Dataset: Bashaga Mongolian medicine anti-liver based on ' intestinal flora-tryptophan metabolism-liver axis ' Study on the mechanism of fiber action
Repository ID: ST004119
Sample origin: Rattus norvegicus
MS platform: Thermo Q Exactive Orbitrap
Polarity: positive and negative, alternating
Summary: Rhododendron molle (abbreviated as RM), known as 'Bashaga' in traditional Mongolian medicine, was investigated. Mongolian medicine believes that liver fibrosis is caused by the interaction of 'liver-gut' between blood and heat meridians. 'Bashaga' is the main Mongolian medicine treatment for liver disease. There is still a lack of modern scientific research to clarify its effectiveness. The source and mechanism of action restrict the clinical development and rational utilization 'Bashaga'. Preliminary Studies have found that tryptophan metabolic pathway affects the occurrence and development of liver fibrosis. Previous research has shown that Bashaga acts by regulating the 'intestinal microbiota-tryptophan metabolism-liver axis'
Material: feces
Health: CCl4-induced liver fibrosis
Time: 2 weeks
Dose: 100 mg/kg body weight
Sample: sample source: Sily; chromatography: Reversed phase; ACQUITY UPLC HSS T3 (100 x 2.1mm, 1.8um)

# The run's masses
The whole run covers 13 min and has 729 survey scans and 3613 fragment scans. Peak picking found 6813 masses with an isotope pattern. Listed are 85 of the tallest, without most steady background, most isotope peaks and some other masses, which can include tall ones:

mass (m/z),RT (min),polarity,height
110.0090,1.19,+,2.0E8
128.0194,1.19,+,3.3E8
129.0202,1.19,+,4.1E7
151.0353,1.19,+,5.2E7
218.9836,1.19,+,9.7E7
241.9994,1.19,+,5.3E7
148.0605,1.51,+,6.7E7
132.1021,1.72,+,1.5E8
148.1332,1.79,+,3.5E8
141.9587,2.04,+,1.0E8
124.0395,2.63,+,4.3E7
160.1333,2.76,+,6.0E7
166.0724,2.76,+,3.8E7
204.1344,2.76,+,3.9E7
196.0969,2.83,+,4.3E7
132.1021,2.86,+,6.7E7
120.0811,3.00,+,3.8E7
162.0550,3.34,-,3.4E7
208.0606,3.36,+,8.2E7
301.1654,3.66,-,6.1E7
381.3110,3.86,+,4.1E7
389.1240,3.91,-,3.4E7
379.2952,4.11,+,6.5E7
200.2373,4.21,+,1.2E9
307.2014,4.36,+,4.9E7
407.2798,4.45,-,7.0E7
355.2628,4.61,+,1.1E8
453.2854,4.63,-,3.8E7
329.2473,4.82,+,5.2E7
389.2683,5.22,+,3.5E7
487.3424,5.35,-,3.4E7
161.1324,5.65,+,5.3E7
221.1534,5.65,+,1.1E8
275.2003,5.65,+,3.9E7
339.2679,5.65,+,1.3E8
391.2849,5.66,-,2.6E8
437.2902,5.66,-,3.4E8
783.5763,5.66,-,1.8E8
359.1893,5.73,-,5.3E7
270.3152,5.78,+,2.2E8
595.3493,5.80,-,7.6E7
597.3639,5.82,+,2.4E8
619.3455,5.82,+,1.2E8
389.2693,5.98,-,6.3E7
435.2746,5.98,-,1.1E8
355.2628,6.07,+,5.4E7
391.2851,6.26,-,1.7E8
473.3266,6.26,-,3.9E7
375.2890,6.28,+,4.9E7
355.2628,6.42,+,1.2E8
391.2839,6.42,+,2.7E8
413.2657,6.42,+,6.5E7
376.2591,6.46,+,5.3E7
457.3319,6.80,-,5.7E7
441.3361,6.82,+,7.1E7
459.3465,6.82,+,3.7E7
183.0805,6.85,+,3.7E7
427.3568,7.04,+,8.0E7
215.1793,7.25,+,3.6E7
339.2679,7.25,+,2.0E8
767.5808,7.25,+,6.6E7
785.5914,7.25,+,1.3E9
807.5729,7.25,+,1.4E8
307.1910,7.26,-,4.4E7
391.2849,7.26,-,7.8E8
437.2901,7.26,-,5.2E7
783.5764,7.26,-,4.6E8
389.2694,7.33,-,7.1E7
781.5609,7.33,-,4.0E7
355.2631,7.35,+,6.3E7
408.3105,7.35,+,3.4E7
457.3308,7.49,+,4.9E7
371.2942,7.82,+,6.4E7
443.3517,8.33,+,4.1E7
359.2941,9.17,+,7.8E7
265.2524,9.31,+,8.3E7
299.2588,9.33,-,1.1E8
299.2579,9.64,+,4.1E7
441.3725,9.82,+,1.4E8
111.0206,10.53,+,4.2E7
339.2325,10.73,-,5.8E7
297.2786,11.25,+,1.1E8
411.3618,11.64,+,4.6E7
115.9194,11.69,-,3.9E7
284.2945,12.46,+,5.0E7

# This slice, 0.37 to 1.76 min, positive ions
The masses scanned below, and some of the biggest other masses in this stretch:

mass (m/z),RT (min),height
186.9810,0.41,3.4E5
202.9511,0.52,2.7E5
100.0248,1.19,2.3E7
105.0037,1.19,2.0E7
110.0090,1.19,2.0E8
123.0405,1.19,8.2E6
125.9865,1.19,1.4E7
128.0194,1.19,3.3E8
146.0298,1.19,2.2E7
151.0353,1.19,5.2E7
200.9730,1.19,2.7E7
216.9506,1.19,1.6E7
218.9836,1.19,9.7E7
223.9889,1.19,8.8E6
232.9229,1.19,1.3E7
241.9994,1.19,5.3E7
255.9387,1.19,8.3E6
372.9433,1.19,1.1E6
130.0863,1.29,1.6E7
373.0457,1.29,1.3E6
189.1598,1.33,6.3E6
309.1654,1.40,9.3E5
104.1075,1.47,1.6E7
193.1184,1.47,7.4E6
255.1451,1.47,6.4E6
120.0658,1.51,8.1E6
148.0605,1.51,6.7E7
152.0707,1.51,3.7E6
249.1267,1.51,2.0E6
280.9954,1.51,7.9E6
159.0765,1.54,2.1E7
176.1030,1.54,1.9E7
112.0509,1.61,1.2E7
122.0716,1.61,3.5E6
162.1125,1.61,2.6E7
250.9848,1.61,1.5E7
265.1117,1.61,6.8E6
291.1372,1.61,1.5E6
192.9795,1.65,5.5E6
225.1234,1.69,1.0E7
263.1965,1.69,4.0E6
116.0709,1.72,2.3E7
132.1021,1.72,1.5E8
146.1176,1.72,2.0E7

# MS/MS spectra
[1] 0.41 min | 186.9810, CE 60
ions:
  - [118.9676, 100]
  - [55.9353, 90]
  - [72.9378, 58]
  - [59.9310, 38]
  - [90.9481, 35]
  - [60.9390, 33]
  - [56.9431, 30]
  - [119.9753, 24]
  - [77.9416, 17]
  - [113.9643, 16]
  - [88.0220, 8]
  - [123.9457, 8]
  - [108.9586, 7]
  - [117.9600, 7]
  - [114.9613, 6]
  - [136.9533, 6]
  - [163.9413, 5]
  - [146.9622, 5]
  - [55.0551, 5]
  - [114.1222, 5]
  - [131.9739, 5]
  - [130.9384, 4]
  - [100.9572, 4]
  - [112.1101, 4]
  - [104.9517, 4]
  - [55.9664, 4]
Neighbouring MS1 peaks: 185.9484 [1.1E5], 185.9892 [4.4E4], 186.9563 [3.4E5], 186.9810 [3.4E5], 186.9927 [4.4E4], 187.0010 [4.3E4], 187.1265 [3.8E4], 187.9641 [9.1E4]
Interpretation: Reads as inorganic or metal-containing ion. The spectrum may be mixed.

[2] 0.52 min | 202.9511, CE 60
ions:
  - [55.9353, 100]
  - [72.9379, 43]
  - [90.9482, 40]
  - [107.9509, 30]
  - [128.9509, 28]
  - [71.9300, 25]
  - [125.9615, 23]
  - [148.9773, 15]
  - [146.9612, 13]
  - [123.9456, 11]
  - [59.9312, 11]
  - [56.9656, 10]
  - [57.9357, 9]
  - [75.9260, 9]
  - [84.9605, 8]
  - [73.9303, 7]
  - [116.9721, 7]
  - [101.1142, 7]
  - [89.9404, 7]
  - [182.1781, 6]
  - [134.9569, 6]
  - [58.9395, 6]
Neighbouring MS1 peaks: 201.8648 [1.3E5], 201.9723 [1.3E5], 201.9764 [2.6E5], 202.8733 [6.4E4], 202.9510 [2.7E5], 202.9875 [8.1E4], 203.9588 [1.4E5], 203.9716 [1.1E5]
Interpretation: Reads as inorganic or metal-containing ion. The spectrum may be mixed.

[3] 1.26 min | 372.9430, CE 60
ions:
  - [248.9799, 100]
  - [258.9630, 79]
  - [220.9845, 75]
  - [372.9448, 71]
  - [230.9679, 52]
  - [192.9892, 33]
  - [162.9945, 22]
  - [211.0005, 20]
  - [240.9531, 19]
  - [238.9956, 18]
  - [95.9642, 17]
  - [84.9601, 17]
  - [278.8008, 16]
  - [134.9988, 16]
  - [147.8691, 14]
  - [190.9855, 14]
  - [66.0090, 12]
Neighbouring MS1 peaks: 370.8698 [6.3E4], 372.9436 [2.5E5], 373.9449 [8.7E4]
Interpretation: Reads as inorganic or metal-containing ion.

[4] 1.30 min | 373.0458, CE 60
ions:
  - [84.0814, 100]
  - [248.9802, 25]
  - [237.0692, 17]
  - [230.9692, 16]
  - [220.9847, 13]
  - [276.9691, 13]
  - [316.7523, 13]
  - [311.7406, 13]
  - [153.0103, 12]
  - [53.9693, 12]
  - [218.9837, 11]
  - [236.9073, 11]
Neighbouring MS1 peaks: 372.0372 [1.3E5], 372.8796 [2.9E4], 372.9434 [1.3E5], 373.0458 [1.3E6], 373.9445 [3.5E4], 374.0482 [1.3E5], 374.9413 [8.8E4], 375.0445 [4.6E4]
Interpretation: Reads as inorganic or metal-containing ion.

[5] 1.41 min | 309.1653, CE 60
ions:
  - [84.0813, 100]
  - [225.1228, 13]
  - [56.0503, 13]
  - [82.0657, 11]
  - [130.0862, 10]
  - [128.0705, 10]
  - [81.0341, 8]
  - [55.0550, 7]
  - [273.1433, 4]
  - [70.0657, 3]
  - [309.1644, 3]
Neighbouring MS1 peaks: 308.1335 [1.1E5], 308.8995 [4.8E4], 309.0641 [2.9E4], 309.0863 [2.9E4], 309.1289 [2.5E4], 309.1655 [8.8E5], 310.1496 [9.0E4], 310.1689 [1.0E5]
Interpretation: Tentatively fructosyl-lysine, NC(CCCCNCC(=O)C(O)C(O)C(O)CO)C(=O)O (C12H24N2O7, [M+H]+). Likely class: Carboxylic acids and derivatives.
Annotated peaks: m/z 55.0550 C4H7+; m/z 56.0503 C3H6N+; m/z 81.0341 C5H5O+; m/z 82.0657 C5H8N+; m/z 84.0813 C5H10N+; m/z 128.0705 C6H10NO2+; m/z 130.0862 C6H12NO2+; m/z 309.1644 precursor
Candidates for C12H24N2O7 [M+H]+, with the chance of each: 0.69 fructosyl-lysine, NC(CCCCNCC(=O)C(O)C(O)C(O)CO)C(=O)O; 0.31 not listed

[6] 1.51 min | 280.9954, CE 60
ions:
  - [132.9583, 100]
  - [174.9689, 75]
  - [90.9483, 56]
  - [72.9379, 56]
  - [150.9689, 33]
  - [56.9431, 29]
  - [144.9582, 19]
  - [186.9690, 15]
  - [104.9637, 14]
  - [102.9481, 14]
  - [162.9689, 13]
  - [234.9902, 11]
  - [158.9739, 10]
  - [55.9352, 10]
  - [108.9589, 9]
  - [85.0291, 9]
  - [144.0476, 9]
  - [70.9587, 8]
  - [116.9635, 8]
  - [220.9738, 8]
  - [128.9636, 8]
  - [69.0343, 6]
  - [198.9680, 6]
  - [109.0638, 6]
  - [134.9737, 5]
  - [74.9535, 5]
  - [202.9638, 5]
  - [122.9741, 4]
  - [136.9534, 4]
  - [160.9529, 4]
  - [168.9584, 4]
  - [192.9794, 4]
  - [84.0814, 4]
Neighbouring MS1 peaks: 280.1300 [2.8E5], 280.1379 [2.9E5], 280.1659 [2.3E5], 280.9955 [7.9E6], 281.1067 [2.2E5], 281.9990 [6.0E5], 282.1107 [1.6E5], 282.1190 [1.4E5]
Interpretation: Reads as inorganic or metal-containing ion.

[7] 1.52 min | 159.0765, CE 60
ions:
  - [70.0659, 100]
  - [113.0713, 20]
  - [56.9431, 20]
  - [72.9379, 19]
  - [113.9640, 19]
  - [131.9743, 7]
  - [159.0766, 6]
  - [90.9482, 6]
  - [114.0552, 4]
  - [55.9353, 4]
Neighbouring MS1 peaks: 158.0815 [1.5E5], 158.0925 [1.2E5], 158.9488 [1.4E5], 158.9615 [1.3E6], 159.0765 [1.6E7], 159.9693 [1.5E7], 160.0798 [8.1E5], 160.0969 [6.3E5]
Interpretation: Composition C6H11N2O3+; not identified further. Likely class: Carboxylic acids and derivatives.
Annotated peaks: m/z 70.0659 C4H8N+ loss of C2H3NO3; m/z 113.0713 C5H9N2O+ loss of CH2O2; m/z 114.0552 C5H8NO2+ loss of CH3NO; m/z 159.0766 precursor

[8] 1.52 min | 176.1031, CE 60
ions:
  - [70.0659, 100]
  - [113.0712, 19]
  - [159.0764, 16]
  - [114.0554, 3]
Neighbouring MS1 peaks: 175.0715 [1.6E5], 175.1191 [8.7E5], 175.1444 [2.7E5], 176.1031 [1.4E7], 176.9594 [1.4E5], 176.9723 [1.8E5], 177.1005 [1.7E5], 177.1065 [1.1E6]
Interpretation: Level 2: Citrulline | C6H13N3O3 | [M+H]+ | N=C(O)NCCCC(N)C(=O)O.
Annotated peaks: m/z 70.0659 C4H8N+; m/z 113.0712 C5H9N2O+ loss of CH5NO2; m/z 114.0554 C5H8NO2+ loss of CH6N2O; m/z 159.0764 C6H11N2O3+ loss of NH3

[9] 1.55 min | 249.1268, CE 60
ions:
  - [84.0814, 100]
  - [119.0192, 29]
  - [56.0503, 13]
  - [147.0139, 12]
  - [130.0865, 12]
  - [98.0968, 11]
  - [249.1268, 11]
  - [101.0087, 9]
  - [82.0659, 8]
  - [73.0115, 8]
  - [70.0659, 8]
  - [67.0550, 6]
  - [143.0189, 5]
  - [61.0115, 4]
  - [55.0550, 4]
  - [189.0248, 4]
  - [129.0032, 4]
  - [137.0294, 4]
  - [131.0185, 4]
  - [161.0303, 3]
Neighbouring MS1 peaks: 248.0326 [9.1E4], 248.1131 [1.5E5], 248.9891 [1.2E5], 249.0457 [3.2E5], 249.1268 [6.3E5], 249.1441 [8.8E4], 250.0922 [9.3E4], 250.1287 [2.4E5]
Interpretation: Low-mass fragments fit 130.0865 C6H12NO2+, 98.0968 C6H12N+, 84.0814 C5H10N+, 82.0659 C5H8N+, 70.0659 C4H8N+, 67.0550 C5H7+. No formula scored well. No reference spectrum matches.

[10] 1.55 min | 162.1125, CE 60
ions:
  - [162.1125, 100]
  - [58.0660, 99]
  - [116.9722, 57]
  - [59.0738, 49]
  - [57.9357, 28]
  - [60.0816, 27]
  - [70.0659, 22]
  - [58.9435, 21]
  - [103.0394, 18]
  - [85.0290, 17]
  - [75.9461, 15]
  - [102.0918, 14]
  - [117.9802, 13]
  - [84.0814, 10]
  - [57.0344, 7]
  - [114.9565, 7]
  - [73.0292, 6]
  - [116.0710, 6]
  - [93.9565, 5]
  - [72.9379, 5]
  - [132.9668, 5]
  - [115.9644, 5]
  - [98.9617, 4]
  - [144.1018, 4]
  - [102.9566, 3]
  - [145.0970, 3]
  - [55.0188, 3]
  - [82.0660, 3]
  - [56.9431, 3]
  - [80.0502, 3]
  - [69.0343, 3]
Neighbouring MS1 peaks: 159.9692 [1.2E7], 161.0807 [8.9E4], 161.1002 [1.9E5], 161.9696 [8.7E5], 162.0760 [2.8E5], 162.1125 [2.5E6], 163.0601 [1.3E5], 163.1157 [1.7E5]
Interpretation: Composition C7H16NO3+; not identified further.
Annotated peaks: m/z 57.0344 C3H5O+; m/z 58.0660 C3H8N+; m/z 60.0816 C3H10N+; m/z 70.0659 C4H8N+ loss of C3H8O3; m/z 73.0292 C3H5O2+ loss of C4H11NO; m/z 84.0814 C5H10N+ loss of C2H6O3; m/z 85.0290 C4H5O2+; m/z 102.0918 C5H12NO+ loss of C2H4O2; m/z 103.0394 C4H7O3+ loss of C3H9N; m/z 116.0710 C5H10NO2+ loss of C2H6O; m/z 162.1125 precursor

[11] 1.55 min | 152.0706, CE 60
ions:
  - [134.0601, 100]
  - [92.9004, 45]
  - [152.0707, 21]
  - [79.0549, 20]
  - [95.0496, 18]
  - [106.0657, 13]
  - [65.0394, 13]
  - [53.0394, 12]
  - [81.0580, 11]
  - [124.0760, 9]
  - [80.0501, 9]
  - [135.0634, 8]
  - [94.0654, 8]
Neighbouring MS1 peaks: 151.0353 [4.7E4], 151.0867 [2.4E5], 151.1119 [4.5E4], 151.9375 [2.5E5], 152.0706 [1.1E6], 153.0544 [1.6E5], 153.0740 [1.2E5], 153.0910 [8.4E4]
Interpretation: Likely formula C8H9NO2 ([M+H]+, ion C8H10NO2+).
Annotated peaks: m/z 53.0394 C4H5+ loss of C4H5NO2; m/z 65.0394 C5H5+ loss of C3H5NO2; m/z 79.0549 C6H7+ loss of C2H3NO2; m/z 80.0501 C5H6N+ loss of C3H4O2; m/z 94.0654 C6H8N+ loss of C2H2O2; m/z 95.0496 C6H7O+ loss of C2H3NO; m/z 106.0657 C7H8N+ loss of CH2O2; m/z 124.0760 C7H10NO+ loss of CO; m/z 134.0601 C8H8NO+ loss of H2O; m/z 152.0707 precursor

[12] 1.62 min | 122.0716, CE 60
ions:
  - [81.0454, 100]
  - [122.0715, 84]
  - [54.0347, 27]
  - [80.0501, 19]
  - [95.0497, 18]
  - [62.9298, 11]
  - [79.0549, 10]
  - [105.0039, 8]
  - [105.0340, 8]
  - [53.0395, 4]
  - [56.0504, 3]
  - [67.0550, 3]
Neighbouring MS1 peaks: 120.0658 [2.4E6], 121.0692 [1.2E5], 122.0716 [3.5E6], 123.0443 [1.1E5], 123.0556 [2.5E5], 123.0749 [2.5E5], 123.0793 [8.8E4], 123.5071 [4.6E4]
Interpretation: Composition C6H8N3+; not identified further.
Annotated peaks: m/z 54.0347 C3H4N+ loss of C3H4N2; m/z 80.0501 C5H6N+ loss of CH2N2; m/z 81.0454 C4H5N2+ loss of C2H3N; m/z 122.0715 precursor

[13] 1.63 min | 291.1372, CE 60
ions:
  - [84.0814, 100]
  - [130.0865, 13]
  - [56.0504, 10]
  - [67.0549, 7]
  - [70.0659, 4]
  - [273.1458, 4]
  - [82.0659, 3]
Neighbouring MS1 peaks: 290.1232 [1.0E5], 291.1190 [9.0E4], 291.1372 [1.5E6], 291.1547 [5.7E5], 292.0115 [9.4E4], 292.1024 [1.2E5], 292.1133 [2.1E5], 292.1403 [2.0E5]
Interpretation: C12H23N2O4S+ fits the precursor's mass; [M+H]+ of C12H22N2O4S. Structure not assigned.
Annotated peaks: m/z 56.0504 C3H6N+; m/z 67.0549 C5H7+; m/z 84.0814 C5H10N+; m/z 130.0865 C6H12NO2+

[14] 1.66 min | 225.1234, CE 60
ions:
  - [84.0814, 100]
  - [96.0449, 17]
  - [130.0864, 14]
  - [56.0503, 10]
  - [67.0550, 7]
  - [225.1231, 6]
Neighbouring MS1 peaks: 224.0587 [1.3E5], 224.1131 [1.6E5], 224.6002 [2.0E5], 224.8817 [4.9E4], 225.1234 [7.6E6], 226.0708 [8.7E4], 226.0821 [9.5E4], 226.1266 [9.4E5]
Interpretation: Composition C11H17N2O3+; not identified further. Likely class: Carboxylic acids and derivatives.
Annotated peaks: m/z 56.0503 C3H6N+; m/z 67.0550 C5H7+; m/z 84.0814 C5H10N+; m/z 96.0449 C5H6NO+; m/z 130.0864 C6H12NO2+ loss of C5H5NO; m/z 225.1231 precursor
Candidates, with the chance of each: 0.22 2-amino-6-(3-hydroxypyridin-1-ium-1-yl)hexanoic acid, NC(CCCC[n+]1cccc(O)c1)C(=O)O as [M]+; 0.06 NC(CCCCn1ccc(=O)cc1)C(=O)O as [M+H]+ (in silico); 0.72 not listed

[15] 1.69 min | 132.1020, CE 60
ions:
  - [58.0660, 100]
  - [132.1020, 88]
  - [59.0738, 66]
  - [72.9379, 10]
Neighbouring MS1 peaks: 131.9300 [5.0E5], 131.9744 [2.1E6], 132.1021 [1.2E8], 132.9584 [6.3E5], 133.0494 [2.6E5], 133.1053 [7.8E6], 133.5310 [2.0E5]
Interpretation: Composition C6H14NO2+; not identified further.
Annotated peaks: m/z 58.0660 C3H8N+ loss of C3H6O2; m/z 132.1020 precursor
Candidates, with the chance of each: 0.38 Alanine betaine, CC(C(=O)[O-])[N+](C)(C)C as [M+H]+; 0.05 Beta-alanine betaine, C[N+](C)(C)CCC(=O)[O-] as [M+H]+; 0.05 (3-hydroxy-2-oxopropyl)-trimethylazanium, C[N+](C)(C)CC(=O)CO as [M]+; 0.04 (1-hydroxy-2-oxopropyl)-trimethylazanium, CC(=O)C(O)[N+](C)(C)C as [M]+; 0.48 not listed

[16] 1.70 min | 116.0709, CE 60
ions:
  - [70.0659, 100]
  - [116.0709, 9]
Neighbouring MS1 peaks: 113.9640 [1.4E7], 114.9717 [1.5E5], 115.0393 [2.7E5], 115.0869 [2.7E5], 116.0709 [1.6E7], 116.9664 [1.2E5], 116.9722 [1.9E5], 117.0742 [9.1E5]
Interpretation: Composition C5H10NO2+; not identified further.
Annotated peaks: m/z 70.0659 C4H8N+ loss of CH2O2; m/z 116.0709 precursor
Candidates for C5H9NO2 [M+H]+, with the chance of each: 0.32 Proline, O=C(O)C1CCCN1; 0.68 not listed

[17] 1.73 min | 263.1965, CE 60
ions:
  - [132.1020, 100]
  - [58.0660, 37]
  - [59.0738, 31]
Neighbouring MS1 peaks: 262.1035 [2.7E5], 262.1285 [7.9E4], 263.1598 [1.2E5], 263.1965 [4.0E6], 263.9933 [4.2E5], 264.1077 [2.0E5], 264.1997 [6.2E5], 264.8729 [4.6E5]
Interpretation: Composition C12H27N2O4+; not identified further.
Annotated peaks: m/z 58.0660 C3H8N+; m/z 132.1020 C6H14NO2+

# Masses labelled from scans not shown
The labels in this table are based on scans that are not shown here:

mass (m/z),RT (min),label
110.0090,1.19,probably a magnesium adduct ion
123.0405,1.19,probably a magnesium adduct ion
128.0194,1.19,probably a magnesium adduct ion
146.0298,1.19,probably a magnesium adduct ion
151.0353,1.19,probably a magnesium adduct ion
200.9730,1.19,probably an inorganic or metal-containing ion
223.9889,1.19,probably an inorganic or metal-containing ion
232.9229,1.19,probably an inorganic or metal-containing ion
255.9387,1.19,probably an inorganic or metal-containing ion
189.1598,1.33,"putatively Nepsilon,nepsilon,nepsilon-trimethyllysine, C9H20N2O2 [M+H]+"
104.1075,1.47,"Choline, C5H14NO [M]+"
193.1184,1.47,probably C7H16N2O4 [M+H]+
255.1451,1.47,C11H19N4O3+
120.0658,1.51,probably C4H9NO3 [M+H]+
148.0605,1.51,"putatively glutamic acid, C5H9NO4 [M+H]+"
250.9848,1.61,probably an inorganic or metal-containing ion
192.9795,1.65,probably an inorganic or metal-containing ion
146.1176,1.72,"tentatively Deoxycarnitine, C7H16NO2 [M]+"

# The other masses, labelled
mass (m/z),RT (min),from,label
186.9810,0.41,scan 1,probably an inorganic or metal-containing ion
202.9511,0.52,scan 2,probably an inorganic or metal-containing ion
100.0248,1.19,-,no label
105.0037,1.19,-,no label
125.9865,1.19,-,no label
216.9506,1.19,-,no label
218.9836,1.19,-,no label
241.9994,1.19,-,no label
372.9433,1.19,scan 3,probably an inorganic or metal-containing ion
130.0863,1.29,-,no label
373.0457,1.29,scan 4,probably an inorganic or metal-containing ion
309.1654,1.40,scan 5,"tentatively fructosyl-lysine, C12H24N2O7 [M+H]+"
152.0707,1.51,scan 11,probably C8H9NO2 [M+H]+
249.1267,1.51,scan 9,no label
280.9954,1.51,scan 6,probably an inorganic or metal-containing ion
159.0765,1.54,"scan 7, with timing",probably [M+H-NH3]+ of the molecule that gives 176.1030 (putatively Citrulline)
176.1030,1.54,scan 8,"putatively Citrulline, C6H13N3O3 [M+H]+"
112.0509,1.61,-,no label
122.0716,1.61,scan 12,C6H8N3+
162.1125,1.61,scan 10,C7H16NO3+
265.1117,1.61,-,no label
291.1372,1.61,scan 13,probably C12H22N2O4S [M+H]+
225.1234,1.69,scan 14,C11H17N2O3+
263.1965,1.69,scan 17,C12H27N2O4+
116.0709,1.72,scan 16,C5H10NO2+
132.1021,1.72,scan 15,C6H14NO2+

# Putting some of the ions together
- At 1.54 min, 2 masses probably come from one molecule, putatively Citrulline (C6H13N3O3): 176.1030 [M+H]+ and 159.0765 [M+H-NH3]+.